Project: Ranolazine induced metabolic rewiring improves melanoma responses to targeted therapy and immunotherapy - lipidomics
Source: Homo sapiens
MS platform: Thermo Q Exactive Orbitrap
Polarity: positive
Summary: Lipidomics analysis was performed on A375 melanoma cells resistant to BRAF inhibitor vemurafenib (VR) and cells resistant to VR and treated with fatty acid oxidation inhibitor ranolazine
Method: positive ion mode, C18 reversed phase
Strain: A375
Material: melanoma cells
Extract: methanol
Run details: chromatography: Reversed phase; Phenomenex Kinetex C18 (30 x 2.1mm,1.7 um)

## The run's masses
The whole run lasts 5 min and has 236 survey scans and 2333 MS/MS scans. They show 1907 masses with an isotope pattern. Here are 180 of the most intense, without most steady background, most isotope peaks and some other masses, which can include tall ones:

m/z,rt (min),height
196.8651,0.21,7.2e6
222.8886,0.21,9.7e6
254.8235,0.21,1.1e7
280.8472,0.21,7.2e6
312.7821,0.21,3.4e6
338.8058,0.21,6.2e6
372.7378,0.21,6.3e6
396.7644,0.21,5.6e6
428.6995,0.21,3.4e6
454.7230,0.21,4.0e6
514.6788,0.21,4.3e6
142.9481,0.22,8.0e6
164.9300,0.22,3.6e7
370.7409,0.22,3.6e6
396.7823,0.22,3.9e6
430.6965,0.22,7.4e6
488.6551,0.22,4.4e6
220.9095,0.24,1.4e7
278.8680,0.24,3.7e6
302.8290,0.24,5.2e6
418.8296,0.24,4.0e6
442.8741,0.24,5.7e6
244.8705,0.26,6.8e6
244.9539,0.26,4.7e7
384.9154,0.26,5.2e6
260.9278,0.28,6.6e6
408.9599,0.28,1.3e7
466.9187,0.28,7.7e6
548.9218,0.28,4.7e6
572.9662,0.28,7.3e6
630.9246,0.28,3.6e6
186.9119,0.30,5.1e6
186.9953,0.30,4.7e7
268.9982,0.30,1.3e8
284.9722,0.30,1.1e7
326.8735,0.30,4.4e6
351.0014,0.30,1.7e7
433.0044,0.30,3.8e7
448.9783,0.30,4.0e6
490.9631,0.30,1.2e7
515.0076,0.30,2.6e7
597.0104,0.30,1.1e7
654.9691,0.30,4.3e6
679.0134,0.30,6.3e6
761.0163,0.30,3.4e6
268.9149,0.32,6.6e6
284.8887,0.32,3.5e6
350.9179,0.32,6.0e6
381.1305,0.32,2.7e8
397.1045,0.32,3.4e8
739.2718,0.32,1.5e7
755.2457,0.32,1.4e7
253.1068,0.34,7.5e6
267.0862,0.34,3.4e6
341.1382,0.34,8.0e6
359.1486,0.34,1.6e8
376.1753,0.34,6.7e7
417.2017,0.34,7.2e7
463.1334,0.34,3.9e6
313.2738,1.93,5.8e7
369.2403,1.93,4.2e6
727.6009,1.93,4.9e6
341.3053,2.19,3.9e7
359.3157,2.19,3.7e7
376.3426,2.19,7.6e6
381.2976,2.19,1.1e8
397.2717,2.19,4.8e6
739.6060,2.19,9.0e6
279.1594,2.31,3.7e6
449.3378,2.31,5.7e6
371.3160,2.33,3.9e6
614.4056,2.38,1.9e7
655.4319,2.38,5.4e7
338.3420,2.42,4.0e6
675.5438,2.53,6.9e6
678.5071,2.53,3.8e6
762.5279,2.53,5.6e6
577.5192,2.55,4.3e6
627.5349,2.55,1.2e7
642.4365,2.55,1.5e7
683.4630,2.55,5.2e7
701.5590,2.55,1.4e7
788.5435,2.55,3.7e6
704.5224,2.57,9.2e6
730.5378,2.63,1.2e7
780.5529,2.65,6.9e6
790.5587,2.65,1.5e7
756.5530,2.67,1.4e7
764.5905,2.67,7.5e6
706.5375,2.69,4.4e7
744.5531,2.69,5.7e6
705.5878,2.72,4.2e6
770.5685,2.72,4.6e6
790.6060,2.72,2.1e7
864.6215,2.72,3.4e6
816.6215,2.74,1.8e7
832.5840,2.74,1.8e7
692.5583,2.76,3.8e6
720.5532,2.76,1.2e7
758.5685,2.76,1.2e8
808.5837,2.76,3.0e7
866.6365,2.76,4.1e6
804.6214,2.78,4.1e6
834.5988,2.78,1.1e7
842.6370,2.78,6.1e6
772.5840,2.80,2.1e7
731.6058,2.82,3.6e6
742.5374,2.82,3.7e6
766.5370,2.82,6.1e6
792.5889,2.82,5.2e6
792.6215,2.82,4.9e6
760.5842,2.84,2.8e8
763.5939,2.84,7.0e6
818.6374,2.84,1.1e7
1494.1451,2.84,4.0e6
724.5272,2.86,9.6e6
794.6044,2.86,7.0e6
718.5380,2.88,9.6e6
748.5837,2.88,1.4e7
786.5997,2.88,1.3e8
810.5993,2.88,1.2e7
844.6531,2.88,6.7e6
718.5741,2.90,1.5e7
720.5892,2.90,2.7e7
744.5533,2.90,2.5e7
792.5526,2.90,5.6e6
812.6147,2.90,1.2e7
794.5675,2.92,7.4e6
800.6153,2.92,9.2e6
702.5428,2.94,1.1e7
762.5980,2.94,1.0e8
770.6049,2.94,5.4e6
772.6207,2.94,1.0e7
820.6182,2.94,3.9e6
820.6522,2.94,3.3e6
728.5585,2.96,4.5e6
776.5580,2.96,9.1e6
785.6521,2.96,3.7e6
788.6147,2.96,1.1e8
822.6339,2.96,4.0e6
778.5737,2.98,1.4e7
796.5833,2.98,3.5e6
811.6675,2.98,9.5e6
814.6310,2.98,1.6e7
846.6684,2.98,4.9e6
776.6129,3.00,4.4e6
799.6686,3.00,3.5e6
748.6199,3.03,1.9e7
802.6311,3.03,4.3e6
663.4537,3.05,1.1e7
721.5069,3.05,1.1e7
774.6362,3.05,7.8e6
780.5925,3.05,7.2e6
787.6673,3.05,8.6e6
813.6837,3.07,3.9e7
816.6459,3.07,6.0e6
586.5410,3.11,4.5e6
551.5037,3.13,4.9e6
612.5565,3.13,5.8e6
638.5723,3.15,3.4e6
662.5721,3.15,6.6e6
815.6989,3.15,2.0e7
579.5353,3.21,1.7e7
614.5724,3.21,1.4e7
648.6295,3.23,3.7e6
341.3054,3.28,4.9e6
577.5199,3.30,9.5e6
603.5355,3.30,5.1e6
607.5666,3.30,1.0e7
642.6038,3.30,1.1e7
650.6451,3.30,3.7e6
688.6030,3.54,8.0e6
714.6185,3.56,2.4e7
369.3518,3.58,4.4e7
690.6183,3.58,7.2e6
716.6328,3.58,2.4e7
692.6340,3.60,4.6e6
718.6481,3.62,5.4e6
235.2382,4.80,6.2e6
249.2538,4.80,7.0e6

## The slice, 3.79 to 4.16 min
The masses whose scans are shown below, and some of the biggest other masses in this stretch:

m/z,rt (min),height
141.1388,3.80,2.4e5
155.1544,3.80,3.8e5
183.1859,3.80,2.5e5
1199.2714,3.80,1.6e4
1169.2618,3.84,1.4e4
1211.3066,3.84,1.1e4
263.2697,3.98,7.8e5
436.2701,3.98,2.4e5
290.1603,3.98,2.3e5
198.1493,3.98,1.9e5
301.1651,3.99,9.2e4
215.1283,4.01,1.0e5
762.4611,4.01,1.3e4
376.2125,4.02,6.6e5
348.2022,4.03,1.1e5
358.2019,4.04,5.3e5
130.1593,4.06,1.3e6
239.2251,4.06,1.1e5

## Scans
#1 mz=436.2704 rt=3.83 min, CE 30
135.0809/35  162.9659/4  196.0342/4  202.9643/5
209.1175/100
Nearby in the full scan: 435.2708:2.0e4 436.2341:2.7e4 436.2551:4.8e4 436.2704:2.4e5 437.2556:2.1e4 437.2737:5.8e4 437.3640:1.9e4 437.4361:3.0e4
Likely CC(C)OCC(O)COc1ccc(C(C)(C)c2ccc(OCC(O)CO)cc2)cc1 (C24H34O6, [M+NH4]+). A better scan would help confirm this. Confidence 0.73.
Assigned peaks:
- 209.1175: C12H17O3+
- 135.0809: C9H11O+
Candidates for C24H34O6 [M+NH4]+, with the chance of each:
- CC(C)OCC(O)COc1ccc(C(C)(C)c2ccc(OCC(O)CO)cc2)cc1 (73%)
- other (27%)

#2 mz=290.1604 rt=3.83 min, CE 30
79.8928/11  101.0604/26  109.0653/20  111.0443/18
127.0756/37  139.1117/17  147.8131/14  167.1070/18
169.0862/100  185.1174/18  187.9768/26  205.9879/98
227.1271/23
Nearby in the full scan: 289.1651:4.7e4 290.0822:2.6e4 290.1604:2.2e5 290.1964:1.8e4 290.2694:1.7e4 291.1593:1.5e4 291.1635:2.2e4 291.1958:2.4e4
Best ion formula, uncertain: C13H24NO6+. This spectrum alone may not be enough to confirm it. Confidence 0.79.
Assigned peaks:
- 185.1174: C10H17O3+
- 169.0862: C9H13O3+
- 167.1070: C10H15O2+
- 139.1117: C9H15O+
- 127.0756: C7H11O2+
- 111.0443: C6H7O2+
- 109.0653: C7H9O+
- 101.0604: C5H9O2+

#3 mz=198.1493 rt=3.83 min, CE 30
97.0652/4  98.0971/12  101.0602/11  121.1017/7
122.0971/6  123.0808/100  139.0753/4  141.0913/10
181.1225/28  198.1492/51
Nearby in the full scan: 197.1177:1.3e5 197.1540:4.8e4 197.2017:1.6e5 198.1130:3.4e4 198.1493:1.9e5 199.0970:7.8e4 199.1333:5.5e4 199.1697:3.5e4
Likely formula C11H19NO2 ([M+H]+, ion C11H20NO2+). Confidence 0.87.
Assigned peaks:
- 198.1492: C11H20NO2+ (precursor)
- 181.1225: C11H17O2+
- 141.0913: C8H13O2+
- 123.0808: C8H11O+
- 122.0971: C8H12N+
- 121.1017: C9H13+
- 101.0602: C5H9O2+
- 98.0971: C6H12N+

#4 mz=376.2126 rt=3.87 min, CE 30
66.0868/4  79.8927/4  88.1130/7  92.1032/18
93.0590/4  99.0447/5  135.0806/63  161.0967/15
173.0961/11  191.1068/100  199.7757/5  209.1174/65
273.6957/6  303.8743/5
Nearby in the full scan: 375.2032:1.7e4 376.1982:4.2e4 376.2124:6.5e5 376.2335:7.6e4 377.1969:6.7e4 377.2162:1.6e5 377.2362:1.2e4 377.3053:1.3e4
Composition C21H30NO5+; not identified further. This ion alone may not settle the call. Confidence 0.97.
Assigned peaks:
- 191.1068: C12H15O2+
- 173.0961: C12H13O+
- 161.0967: C11H13O+
- 135.0806: C9H11O+
- 99.0447: C5H7O2+
- 88.1130: C5H14N+

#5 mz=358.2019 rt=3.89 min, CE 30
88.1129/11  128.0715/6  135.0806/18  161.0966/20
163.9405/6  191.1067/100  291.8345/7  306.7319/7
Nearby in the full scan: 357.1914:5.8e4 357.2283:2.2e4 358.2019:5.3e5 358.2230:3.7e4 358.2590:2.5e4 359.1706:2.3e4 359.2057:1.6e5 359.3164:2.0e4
Composition C21H28NO4+; not identified further. A better scan would help confirm this.

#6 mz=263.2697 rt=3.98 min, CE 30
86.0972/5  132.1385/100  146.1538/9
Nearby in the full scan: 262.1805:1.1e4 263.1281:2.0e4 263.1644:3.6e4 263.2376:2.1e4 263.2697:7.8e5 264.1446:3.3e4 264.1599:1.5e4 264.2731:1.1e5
Possibly a dimer of the ion at 132.1385. Fragments with one fitting formula: 132.1385 C7H18NO+.

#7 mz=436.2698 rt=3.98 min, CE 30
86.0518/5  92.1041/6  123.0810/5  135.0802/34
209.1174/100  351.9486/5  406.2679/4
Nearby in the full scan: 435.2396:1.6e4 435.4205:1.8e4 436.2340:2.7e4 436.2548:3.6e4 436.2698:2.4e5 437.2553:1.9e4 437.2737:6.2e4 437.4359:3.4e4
Best ion formula, uncertain: C24H38NO6+. This ion alone may not settle the call. Confidence 0.86.
Assigned peaks:
- 209.1174: C12H17O3+
- 135.0802: C9H11O+
- 123.0810: C8H11O+

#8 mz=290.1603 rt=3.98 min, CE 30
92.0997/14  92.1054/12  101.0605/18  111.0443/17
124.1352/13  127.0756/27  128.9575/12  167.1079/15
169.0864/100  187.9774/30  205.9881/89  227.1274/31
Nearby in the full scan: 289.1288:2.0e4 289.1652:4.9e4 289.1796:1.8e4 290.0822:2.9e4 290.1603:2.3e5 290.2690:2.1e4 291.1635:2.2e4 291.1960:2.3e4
Best ion formula, uncertain: C13H24NO6+. This spectrum alone may not be enough to confirm it.

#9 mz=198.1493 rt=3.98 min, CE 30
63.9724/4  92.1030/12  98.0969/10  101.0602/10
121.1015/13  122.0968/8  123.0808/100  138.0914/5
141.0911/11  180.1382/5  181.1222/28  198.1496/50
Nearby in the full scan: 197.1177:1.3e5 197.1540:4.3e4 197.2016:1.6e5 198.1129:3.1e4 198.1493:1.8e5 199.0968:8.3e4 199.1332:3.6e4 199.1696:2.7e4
Likely formula C11H19NO2 ([M+H]+, ion C11H20NO2+). Confidence 0.86.
Assigned peaks:
- 198.1496: C11H20NO2+ (precursor)
- 141.0911: C8H13O2+
- 138.0914: C8H12NO+
- 123.0808: C8H11O+
- 122.0968: C8H12N+
- 121.1015: C9H13+
- 101.0602: C5H9O2+
- 98.0969: C6H12N+

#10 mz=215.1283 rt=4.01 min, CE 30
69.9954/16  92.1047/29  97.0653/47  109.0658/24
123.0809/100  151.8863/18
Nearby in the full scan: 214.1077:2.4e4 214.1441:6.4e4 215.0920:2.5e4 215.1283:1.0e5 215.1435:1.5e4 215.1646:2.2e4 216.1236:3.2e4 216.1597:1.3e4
Best ion formula, uncertain: C11H19O4+. Confidence 0.56.
Assigned peaks:
- 123.0809: C8H11O+
- 109.0658: C7H9O+
- 97.0653: C6H9O+

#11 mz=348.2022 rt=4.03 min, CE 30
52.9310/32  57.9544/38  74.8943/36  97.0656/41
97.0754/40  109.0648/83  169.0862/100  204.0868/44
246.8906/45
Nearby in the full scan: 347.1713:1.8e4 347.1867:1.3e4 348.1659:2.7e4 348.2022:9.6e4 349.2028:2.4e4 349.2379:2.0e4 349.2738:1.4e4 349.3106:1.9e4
Best ion formula, uncertain: C16H30NO7+. This spectrum alone may not be enough to confirm it.

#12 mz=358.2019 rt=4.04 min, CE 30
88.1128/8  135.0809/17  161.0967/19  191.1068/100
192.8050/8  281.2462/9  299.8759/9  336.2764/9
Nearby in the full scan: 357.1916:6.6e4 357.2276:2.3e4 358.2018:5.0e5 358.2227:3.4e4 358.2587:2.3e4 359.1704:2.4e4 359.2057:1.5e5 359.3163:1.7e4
Likely Bisphenol A diglycidyl ether, CC(C)(c1ccc(OCC2CO2)cc1)c1ccc(OCC2CO2)cc1 (C21H24O4, [M+NH4]+). Confidence 0.87.
Assigned peaks:
- 191.1068: C12H15O2+ (piece *C(C)(C)c1ccc(OCC2CO2)cc1)
- 161.0967: C11H13O+
- 135.0809: C9H11O+
Candidates for C21H24O4 [M+NH4]+, with the chance of each:
- Bisphenol A diglycidyl ether, CC(C)(c1ccc(OCC2CO2)cc1)c1ccc(OCC2CO2)cc1 (87%)
- other (13%)

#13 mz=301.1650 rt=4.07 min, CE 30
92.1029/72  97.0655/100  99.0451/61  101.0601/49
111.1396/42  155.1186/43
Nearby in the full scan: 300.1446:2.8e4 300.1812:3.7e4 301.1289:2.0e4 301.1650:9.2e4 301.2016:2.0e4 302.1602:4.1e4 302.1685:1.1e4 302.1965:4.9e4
Best ion formula, uncertain: C15H25O6+. This ion alone may not settle the call. Confidence 0.86.
Assigned peaks:
- 101.0601: C5H9O2+
- 99.0451: C5H7O2+
- 97.0655: C6H9O+

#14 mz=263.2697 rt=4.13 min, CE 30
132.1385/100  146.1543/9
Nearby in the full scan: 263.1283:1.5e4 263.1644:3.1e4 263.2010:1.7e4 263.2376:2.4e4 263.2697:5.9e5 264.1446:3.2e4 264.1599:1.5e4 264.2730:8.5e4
Possibly a dimer of the ion at 132.1385. Fragments with one fitting formula: 146.1543 C8H20NO+, 132.1385 C7H18NO+.

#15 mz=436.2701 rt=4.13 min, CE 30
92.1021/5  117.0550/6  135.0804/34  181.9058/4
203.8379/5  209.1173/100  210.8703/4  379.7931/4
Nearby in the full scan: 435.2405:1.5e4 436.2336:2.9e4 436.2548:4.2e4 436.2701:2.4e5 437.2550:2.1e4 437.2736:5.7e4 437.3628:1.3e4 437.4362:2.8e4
Best ion formula, uncertain: C24H38NO6+. A better scan would help confirm this.

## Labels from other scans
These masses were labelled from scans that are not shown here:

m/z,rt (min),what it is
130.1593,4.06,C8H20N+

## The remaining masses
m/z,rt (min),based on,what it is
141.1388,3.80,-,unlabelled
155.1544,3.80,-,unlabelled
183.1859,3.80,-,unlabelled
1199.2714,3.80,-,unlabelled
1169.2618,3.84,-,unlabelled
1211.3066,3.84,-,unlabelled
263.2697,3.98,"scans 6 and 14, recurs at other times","unlabelled (perhaps background, or a peak's tail)"
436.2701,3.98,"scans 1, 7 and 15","likely CC(C)OCC(O)COc1ccc(C(C)(C)c2ccc(OCC(O)CO)cc2)cc1, C24H34O6 [M+NH4]+, usually a lab contaminant"
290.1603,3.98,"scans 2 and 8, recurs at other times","tentatively C13H24NO6+ (perhaps background, or a peak's tail)"
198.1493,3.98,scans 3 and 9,probably C11H19NO2 [M+H]+
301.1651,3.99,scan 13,tentatively C15H25O6+
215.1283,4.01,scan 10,tentatively C11H19O4+
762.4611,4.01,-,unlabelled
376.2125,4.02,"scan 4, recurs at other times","probably C21H30NO5+ (perhaps background, or a peak's tail)"
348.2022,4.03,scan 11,tentatively C16H30NO7+
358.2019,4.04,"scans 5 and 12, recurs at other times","likely Bisphenol A diglycidyl ether, C21H24O4 [M+NH4]+, usually a lab contaminant (perhaps background, or a peak's tail)"
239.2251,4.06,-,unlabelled